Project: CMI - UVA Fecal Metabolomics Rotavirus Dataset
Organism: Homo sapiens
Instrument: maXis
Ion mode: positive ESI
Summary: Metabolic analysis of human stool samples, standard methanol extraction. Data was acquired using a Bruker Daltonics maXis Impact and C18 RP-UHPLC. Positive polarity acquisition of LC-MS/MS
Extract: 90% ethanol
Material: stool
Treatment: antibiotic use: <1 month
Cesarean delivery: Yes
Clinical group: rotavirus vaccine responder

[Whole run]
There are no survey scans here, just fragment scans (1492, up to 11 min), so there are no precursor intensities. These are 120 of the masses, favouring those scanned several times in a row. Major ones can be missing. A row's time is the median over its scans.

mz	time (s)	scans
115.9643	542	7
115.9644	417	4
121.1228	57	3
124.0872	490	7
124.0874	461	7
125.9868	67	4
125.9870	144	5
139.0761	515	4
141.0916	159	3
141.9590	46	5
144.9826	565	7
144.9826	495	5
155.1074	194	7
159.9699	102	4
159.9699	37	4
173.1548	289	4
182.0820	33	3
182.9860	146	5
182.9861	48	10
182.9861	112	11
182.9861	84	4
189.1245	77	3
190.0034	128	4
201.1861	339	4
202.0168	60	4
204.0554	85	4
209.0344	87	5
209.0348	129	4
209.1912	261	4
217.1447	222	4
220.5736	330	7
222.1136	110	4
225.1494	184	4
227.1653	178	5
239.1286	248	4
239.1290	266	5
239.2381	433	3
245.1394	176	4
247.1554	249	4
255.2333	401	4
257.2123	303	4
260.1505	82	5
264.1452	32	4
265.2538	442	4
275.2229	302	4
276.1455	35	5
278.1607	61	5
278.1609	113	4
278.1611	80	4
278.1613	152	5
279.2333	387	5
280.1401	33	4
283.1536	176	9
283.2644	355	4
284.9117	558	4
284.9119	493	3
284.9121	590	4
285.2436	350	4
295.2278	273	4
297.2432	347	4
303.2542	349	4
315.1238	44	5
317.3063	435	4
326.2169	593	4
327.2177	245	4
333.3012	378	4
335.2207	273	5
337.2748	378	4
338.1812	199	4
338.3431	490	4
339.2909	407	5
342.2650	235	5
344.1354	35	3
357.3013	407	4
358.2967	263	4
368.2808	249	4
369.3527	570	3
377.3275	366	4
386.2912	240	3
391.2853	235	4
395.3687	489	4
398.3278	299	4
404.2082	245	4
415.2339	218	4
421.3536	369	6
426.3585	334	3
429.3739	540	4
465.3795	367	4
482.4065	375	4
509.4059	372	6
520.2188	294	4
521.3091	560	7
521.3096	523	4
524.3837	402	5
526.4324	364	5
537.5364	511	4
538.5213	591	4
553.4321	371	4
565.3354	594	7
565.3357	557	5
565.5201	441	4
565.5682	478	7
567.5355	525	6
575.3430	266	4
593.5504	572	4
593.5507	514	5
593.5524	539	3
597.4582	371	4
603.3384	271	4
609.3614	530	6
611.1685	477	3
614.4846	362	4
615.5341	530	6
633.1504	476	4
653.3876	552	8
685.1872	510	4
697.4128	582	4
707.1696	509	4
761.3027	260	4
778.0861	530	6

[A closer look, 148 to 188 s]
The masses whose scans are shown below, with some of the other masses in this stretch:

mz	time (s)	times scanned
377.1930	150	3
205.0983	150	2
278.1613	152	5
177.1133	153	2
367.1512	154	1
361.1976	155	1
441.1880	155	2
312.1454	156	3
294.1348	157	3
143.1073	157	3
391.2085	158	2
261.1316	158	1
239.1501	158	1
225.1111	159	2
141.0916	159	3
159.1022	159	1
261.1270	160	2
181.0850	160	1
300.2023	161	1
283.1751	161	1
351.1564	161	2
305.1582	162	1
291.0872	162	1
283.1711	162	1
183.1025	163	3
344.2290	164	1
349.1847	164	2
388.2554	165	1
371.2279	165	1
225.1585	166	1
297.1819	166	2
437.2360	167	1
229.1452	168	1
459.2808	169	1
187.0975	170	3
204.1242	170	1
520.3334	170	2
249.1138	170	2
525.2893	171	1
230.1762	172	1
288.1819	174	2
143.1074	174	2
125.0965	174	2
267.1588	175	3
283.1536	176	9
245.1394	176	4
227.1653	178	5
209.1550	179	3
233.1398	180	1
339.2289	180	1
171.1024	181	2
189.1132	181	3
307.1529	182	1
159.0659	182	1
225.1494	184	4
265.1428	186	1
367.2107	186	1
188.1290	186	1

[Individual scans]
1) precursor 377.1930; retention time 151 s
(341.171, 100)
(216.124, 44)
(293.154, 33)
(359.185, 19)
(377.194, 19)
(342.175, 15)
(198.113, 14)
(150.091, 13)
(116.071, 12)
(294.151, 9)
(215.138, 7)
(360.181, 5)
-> Ion C16H29N2O8+, likely [M+H]+ of C16H28N2O8; structure open. A better scan would help confirm this. Confidence 0.75.
Peaks:
  116.071: C5H10NO2+
  198.113: C10H16NO3+
  216.124: C10H18NO4+
  341.171: C16H25N2O6+ loss of 2 H2O
  377.194: C16H29N2O8+ precursor

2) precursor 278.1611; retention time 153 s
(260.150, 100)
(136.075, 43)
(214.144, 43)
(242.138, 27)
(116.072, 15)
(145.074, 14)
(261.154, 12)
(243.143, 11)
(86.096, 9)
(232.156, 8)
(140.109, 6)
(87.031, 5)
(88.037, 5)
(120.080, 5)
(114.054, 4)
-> Ion C12H24NO6+, likely [M+H]+ of C12H23NO6; structure open. A better scan would help confirm this. Confidence 0.92.
Peaks:
  86.096: C5H12N+
  116.072: C5H10NO2+
  120.080: C8H10N+
  214.144: C11H20NO3+ loss of CH2O2 + H2O
  232.156: C11H22NO4+ loss of CH2O2
  260.150: C12H22NO5+ loss of H2O

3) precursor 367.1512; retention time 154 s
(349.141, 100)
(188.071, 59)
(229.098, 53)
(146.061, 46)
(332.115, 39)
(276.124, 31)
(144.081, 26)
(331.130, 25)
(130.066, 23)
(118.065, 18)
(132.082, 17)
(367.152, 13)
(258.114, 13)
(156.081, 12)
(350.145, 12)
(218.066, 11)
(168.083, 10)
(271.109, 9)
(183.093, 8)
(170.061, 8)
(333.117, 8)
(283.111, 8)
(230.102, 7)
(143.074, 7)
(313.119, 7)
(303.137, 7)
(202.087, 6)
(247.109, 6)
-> [M+H]+ of C17H22N2O7; probably 1-beta-D-Glucopyranosyl-L-tryptophan, NC(Cc1cn(C2OC(CO)C(O)C(O)C2O)c2ccccc12)C(=O)O or a near isomer. Confidence 0.84.
Peaks:
  118.065: C8H8N+
  130.066: C9H8N+
  132.082: C9H10N+
  144.081: C10H10N+
  146.061: C9H8NO+
  156.081: C11H10N+
  170.061: C11H8NO+
  188.071: C11H10NO2+
  202.087: C12H12NO2+
  218.066: C8H12NO6+
  229.098: C13H13N2O2+
  247.109: C13H15N2O3+
  258.114: C15H16NO3+
  271.109: C15H15N2O3+
  276.124: C15H18NO4+ loss of C2H5NO3
  313.119: C17H17N2O4+ loss of 3 H2O
  331.130: C17H19N2O5+ loss of 2 H2O
  332.115: C17H18NO6+ loss of H2O + NH3
  349.141: C17H21N2O6+ loss of H2O
  367.152: C17H23N2O7+ precursor

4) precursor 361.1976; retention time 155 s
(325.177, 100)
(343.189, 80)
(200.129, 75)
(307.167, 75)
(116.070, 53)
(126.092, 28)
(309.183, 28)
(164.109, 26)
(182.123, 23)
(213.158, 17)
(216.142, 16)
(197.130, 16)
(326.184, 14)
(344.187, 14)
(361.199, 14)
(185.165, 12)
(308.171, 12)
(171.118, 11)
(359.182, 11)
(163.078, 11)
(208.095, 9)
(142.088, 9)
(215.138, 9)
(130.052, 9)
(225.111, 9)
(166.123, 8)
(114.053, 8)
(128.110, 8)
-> Best ion formula, uncertain: C16H29N2O7+. Confidence 0.77.
Peaks:
  126.092: C7H12NO+
  166.123: C10H16NO+
  171.118: C13H15+
  185.165: C10H21N2O+
  197.130: C10H17N2O2+
  200.129: C10H18NO3+
  307.167: C16H23N2O4+ loss of 3 H2O
  325.177: C16H25N2O5+ loss of 2 H2O
  326.184: C16H26N2O5+•
  361.199: C16H29N2O7+ precursor

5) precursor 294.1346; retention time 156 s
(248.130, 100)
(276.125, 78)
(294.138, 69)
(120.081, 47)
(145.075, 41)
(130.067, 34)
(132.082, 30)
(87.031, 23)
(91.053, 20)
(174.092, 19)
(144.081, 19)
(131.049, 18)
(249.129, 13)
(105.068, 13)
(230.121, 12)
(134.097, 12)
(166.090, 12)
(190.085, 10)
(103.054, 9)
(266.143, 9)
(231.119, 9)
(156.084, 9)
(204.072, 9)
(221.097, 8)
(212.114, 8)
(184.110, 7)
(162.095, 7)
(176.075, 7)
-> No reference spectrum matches. Formula: undetermined. Mass differences fit CH2O2 to 248.130, C6H10O5 to 132.082. Low-mass fragments fit 134.097 C9H12N+, 132.082 C9H10N+, 120.081 C8H10N+, 103.054 C8H7+.

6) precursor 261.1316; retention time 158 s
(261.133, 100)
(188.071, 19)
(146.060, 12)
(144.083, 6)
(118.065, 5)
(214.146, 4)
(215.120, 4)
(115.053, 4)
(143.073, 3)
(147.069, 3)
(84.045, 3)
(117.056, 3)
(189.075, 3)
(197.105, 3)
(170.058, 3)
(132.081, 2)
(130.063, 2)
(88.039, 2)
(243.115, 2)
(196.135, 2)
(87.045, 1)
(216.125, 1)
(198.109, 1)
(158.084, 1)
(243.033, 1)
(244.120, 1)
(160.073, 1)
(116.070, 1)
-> Best ion formula, uncertain: C10H22NaO6+. Another ion of the same compound would help confirm this.

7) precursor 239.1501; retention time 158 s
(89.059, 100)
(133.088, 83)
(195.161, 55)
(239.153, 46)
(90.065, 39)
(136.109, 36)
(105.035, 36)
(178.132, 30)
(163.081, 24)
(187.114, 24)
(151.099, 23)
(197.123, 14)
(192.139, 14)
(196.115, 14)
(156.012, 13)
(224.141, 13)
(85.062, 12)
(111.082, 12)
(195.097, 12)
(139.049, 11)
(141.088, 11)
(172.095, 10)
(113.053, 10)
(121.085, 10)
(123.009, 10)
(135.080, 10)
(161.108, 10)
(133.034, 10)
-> Best ion formula, uncertain: C11H19N4O2+. A better scan would help confirm this.

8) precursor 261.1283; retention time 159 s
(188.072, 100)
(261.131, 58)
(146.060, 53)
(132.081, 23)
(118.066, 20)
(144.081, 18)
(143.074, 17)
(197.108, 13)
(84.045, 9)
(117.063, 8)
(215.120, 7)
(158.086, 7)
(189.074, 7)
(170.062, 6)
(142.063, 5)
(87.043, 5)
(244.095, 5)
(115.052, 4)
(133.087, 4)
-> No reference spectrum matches. Formula: undetermined. Low-mass fragments fit 84.045 C4H6NO+.

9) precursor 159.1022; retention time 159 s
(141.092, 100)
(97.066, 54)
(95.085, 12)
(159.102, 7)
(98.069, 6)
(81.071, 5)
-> Ion C8H15O3+, likely [M+H]+ of C8H14O3; structure open. A better scan would help confirm this. Confidence 0.80.
Peaks:
  81.071: C6H9+ loss of C2H6O3
  141.092: C8H13O2+ loss of H2O
  159.102: C8H15O3+ precursor

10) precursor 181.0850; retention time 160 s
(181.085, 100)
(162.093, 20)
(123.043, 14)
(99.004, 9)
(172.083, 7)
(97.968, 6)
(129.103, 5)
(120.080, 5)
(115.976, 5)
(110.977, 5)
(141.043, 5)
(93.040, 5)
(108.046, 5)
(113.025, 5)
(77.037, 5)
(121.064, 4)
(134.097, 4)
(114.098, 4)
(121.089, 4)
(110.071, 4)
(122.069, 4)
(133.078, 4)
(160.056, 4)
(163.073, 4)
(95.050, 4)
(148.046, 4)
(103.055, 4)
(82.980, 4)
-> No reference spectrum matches. Formula: undetermined. Mass differences fit H2O to 163.073, C2H4O2 to 121.064. Low-mass fragments fit 103.055 C8H7+, 95.050 C6H7O+.

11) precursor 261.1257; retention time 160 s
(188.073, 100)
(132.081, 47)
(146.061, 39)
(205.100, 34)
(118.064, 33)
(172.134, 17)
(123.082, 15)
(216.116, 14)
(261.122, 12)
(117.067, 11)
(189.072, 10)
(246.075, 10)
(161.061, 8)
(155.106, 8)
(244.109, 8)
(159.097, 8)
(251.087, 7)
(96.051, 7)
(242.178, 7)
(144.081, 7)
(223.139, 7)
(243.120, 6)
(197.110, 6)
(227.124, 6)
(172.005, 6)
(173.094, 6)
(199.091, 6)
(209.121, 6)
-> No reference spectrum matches. Formula: undetermined. Low-mass fragments fit 172.134 C9H18NO2+, 144.081 C10H10N+, 132.081 C9H10N+, 117.067 C4H9N2O2+.

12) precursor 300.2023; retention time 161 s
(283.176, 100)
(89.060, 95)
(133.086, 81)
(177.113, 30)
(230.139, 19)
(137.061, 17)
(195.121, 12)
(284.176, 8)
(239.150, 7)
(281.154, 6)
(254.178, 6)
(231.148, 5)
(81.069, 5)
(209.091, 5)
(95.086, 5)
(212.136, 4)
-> Likely Hexaethylene glycol, OCCOCCOCCOCCOCCOCCO (C12H26O7, [M+NH4]+). Confidence 0.90. Class: Organooxygen compounds.
Peaks:
  81.069: C6H9+
  89.060: C4H9O2+
  95.086: C7H11+
  133.086: C6H13O3+
  230.139: C11H20NO4+
  239.150: C10H23O6+ loss of C2H7NO
  283.176: C12H27O7+ loss of NH3
Candidates for C12H26O7 [M+NH4]+, with the chance of each:
  Hexaethylene glycol, OCCOCCOCCOCCOCCOCCO: 0.90
  none of these: 0.10

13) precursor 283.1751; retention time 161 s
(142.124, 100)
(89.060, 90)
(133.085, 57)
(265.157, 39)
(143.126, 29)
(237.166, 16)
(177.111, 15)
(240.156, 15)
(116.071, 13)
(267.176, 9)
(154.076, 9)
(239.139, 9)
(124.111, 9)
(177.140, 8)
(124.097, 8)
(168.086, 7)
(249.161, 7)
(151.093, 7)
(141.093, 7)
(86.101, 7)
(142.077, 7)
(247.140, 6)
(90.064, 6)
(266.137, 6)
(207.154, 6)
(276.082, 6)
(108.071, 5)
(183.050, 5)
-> Comes out with scan 12, and together they fit one molecule, C12H26O7, as [M+NH4]+ there and [M+H]+ here. So this ion is probably C12H27O7+.

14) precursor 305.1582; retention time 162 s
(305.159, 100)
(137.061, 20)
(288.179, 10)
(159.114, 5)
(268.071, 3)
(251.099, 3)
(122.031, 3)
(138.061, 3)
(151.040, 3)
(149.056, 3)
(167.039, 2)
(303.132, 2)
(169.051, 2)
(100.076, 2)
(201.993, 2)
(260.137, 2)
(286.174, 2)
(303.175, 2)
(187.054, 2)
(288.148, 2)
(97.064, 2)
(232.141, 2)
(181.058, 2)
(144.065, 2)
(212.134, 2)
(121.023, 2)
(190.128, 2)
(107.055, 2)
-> Appears at about the same time as scan 12, and the two masses fit one molecule, C12H26O7, as [M+NH4]+ there and [M+Na]+ here. That would make the ion C12H26NaO7+.

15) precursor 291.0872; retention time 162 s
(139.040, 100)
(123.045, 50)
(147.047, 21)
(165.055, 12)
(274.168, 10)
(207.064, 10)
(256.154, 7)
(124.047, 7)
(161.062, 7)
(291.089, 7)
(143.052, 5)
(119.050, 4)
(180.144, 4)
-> [M+H]+ of C15H14O6; a weak lead is epicatechin, Oc1cc(O)c2c(c1)OC(c1ccc(O)c(O)c1)C(O)C2 or something close to it. A better scan would help confirm this. Confidence 0.52.
Peaks:
  119.050: C8H7O+
  123.045: C7H7O2+
  139.040: C7H7O3+
  165.055: C9H9O3+
  291.089: C15H15O6+ precursor
Candidates for C15H14O6 [M+H]+, with the chance of each:
  epicatechin, Oc1cc(O)c2c(c1)OC(c1ccc(O)c(O)c1)C(O)C2: 0.32
  2-(2,3-dihydroxyphenyl)-3,4-dihydro-2H-chromene-3,5,7-triol, Oc1cc(O)c2c(c1)OC(c1cccc(O)c1O)C(O)C2: 0.05
  Robinetinidol, Oc1ccc2c(c1)OC(c1cc(O)c(O)c(O)c1)C(O)C2: 0.04
  none of these: 0.59

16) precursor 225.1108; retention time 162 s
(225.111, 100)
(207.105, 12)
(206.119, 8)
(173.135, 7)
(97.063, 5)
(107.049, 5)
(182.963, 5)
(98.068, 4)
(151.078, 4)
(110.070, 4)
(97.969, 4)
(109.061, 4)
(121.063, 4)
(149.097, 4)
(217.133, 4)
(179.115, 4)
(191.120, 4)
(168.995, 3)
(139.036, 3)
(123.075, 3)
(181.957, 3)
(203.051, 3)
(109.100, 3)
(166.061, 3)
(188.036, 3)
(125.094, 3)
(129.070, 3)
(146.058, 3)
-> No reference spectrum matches. Formula: undetermined. Low-mass fragments fit 107.049 C7H7O+.

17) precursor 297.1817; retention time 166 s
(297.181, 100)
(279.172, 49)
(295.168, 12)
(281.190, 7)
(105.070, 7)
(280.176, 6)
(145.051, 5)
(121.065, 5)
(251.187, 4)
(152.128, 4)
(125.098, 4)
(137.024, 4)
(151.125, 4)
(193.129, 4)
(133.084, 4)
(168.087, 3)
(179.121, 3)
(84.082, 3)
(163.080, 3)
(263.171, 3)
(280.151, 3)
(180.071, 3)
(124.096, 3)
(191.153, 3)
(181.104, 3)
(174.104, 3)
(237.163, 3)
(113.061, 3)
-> Best ion formula, uncertain: C15H25N2O4+. Confidence 0.88.
Peaks:
  84.082: C5H10N+
  105.070: C8H9+
  113.061: C6H9O2+
  121.065: C8H9O+
  137.024: C7H5O3+
  145.051: C6H9O4+
  279.172: C15H23N2O3+ loss of H2O
  297.181: C15H25N2O4+ precursor
Candidates for C15H24N2O4 [M+H]+, with the chance of each:
  CC1CCC2C(C)C(=O)N(N)C3OC4(C)CCC1C23OO4: 0.15
  none of these: 0.85

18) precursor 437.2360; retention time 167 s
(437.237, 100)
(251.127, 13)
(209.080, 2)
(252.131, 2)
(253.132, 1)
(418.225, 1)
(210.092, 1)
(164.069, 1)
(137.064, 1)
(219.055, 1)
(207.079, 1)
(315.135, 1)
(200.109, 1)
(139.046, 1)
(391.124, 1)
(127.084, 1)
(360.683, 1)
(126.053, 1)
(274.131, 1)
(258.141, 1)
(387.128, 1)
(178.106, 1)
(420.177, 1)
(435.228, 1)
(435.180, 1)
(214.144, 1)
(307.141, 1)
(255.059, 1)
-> Best ion formula, uncertain: C18H38NaO10+. Another ion of the same compound would help confirm this.

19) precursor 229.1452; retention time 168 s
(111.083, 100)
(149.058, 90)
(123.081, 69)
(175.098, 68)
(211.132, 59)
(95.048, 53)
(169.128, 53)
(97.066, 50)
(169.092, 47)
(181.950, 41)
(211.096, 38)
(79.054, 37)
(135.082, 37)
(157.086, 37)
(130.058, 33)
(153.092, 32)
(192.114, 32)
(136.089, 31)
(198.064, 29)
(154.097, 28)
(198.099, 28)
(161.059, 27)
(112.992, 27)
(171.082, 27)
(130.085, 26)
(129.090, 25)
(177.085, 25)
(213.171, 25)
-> Best ion formula, uncertain: C12H21O4+. A better scan would help confirm this. Much of the strong signal is not assigned to this ion.

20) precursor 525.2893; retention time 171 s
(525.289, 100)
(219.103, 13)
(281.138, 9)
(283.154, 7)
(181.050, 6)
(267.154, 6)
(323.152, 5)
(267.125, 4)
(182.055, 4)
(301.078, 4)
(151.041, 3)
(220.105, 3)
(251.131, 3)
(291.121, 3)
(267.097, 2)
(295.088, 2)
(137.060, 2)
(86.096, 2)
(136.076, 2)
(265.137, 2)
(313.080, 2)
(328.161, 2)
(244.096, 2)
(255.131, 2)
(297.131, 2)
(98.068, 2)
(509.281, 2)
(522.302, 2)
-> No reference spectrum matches. Formula: undetermined. Low-mass fragments fit 136.076 C8H10NO+.

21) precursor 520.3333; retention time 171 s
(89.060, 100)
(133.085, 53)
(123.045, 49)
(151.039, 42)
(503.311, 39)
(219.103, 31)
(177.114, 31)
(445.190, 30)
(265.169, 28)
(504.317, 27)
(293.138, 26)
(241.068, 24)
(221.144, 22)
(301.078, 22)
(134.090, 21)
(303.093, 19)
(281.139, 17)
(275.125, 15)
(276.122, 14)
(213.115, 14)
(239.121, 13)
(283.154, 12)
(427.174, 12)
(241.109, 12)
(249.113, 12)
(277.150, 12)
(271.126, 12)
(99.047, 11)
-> Likely undecaethylene glycol, OCCOCCOCCOCCOCCOCCOCCOCCOCCOCCOCCO (C22H46O12, [M+NH4]+).

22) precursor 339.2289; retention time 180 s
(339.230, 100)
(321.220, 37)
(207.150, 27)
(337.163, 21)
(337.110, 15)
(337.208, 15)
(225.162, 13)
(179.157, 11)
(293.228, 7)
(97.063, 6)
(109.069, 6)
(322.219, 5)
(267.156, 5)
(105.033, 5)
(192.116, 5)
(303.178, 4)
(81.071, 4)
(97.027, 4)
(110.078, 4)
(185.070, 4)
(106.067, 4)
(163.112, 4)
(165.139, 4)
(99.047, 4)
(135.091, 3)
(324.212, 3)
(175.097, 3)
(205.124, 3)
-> Best ion formula, uncertain: C18H31N2O4+.

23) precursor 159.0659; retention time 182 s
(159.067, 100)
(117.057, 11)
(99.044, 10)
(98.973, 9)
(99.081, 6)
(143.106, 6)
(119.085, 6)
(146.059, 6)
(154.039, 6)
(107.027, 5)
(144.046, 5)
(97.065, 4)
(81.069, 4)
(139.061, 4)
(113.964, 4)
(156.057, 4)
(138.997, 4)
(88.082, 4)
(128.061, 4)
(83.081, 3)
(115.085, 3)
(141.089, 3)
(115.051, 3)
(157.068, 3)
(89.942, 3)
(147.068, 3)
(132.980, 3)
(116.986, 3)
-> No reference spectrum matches. Formula: undetermined. Mass differences fit C2H4O2 to 99.044. Low-mass fragments fit 115.051 C4H7N2O2+, 99.081 C6H11O+.

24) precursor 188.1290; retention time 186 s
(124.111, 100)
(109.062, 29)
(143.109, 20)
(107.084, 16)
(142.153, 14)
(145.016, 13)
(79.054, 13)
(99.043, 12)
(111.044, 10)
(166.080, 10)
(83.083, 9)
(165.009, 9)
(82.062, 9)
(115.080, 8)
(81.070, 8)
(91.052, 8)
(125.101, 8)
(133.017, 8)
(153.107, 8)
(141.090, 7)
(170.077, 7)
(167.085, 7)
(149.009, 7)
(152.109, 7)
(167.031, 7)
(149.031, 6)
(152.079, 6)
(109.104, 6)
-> Best ion formula, uncertain: C9H18NO3+.

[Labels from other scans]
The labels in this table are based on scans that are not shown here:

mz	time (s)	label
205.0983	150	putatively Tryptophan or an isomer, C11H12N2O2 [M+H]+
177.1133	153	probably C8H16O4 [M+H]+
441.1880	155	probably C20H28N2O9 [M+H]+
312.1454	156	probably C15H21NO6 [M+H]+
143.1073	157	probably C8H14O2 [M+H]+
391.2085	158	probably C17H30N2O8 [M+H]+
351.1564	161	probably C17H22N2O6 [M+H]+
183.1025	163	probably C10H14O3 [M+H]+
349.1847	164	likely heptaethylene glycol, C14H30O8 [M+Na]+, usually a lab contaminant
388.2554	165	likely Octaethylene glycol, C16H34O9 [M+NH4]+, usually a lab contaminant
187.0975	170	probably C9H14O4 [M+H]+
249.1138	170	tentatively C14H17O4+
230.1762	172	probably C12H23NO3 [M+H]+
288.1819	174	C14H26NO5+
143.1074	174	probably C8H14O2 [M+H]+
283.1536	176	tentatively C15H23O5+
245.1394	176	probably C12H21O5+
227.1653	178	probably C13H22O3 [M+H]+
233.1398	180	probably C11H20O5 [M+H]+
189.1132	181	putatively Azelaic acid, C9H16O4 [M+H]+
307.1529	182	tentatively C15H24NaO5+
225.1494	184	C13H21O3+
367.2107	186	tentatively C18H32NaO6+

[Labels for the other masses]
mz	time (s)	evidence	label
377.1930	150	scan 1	probably C16H28N2O8 [M+H]+
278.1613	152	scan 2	probably C12H23NO6 [M+H]+
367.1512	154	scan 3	likely 1-beta-D-Glucopyranosyl-L-tryptophan or an isomer, C17H22N2O7 [M+H]+
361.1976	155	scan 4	tentatively C16H29N2O7+
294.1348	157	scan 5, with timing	probably [M+H-H2O]+ of the molecule that gives 312.1454 (C15H21NO6)
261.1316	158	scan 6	tentatively C10H22NaO6+
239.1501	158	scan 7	tentatively C11H19N4O2+
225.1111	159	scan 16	unknown
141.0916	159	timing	probably [M+H-H2O]+ of the molecule that gives 159.1022 (C8H14O3)
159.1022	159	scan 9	probably C8H14O3 [M+H]+
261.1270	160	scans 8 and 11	unknown
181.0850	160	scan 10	unknown
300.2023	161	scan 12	likely Hexaethylene glycol, C12H26O7 [M+NH4]+, usually a lab contaminant
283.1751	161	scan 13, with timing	probably [M+H]+ of the molecule that gives 300.2023 (likely Hexaethylene glycol), usually a lab contaminant
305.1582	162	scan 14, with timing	probably [M+Na]+ of the molecule that gives 300.2023 (likely Hexaethylene glycol), usually a lab contaminant
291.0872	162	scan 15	tentatively epicatechin or an isomer, C15H14O6 [M+H]+
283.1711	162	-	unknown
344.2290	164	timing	probably [M+NH4]+ of the molecule that gives 349.1847 (likely heptaethylene glycol), usually a lab contaminant
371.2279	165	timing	probably [M+H]+ of the molecule that gives 388.2554 (likely Octaethylene glycol), usually a lab contaminant
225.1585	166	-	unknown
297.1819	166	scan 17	tentatively C15H25N2O4+
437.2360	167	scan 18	tentatively C18H38NaO10+
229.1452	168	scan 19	tentatively C12H21O4+ (the spectrum may be mixed)
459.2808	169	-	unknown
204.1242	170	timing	probably [M+NH4]+ of the molecule that gives 187.0975 (C9H14O4)
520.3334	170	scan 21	likely undecaethylene glycol, C22H46O12 [M+NH4]+, usually a lab contaminant
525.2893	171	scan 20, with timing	probably [M+Na]+ of the molecule that gives 520.3334 (likely undecaethylene glycol), usually a lab contaminant
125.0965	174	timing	probably [M+H-H2O]+ of the molecule that gives 143.1074 (C8H14O2)
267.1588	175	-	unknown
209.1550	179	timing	probably [M+H-H2O]+ of the molecule that gives 227.1653 (C13H22O3)
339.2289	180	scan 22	tentatively C18H31N2O4+
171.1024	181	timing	probably [M+H-H2O]+ of the molecule that gives 189.1132 (putatively Azelaic acid)
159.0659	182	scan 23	unknown
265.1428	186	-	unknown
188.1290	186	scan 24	tentatively C9H18NO3+

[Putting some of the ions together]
- At 156 s, 2 masses probably come from one molecule, C15H21NO6: 312.1454 [M+H]+ and 294.1348 [M+H-H2O]+.
- At 159 s, 2 masses probably come from one molecule, C8H14O3: 159.1022 [M+H]+ and 141.0916 [M+H-H2O]+.
- At 161 s, 3 masses probably come from one molecule, likely Hexaethylene glycol (C12H26O7), usually a lab contaminant: 300.2023 [M+NH4]+, 283.1751 [M+H]+ and 305.1582 [M+Na]+.
- At 164 s, 2 masses probably come from one molecule, likely heptaethylene glycol (C14H30O8), usually a lab contaminant: 349.1847 [M+Na]+ and 344.2290 [M+NH4]+.
- At 165 s, 2 masses probably come from one molecule, likely Octaethylene glycol (C16H34O9), usually a lab contaminant: 388.2554 [M+NH4]+ and 371.2279 [M+H]+.
- At 170 s, 2 masses probably come from one molecule, C9H14O4: 187.0975 [M+H]+ and 204.1242 [M+NH4]+.
- At 170 s, 2 masses probably come from one molecule, likely undecaethylene glycol (C22H46O12), usually a lab contaminant: 520.3334 [M+NH4]+ and 525.2893 [M+Na]+.
- At 174 s, 2 masses probably come from one molecule, C8H14O2: 143.1074 [M+H]+ and 125.0965 [M+H-H2O]+.
- At 178 s, 2 masses probably come from one molecule, C13H22O3: 227.1653 [M+H]+ and 209.1550 [M+H-H2O]+.
- At 181 s, 2 masses probably come from one molecule, putatively Azelaic acid (C9H16O4): 189.1132 [M+H]+ and 171.1024 [M+H-H2O]+.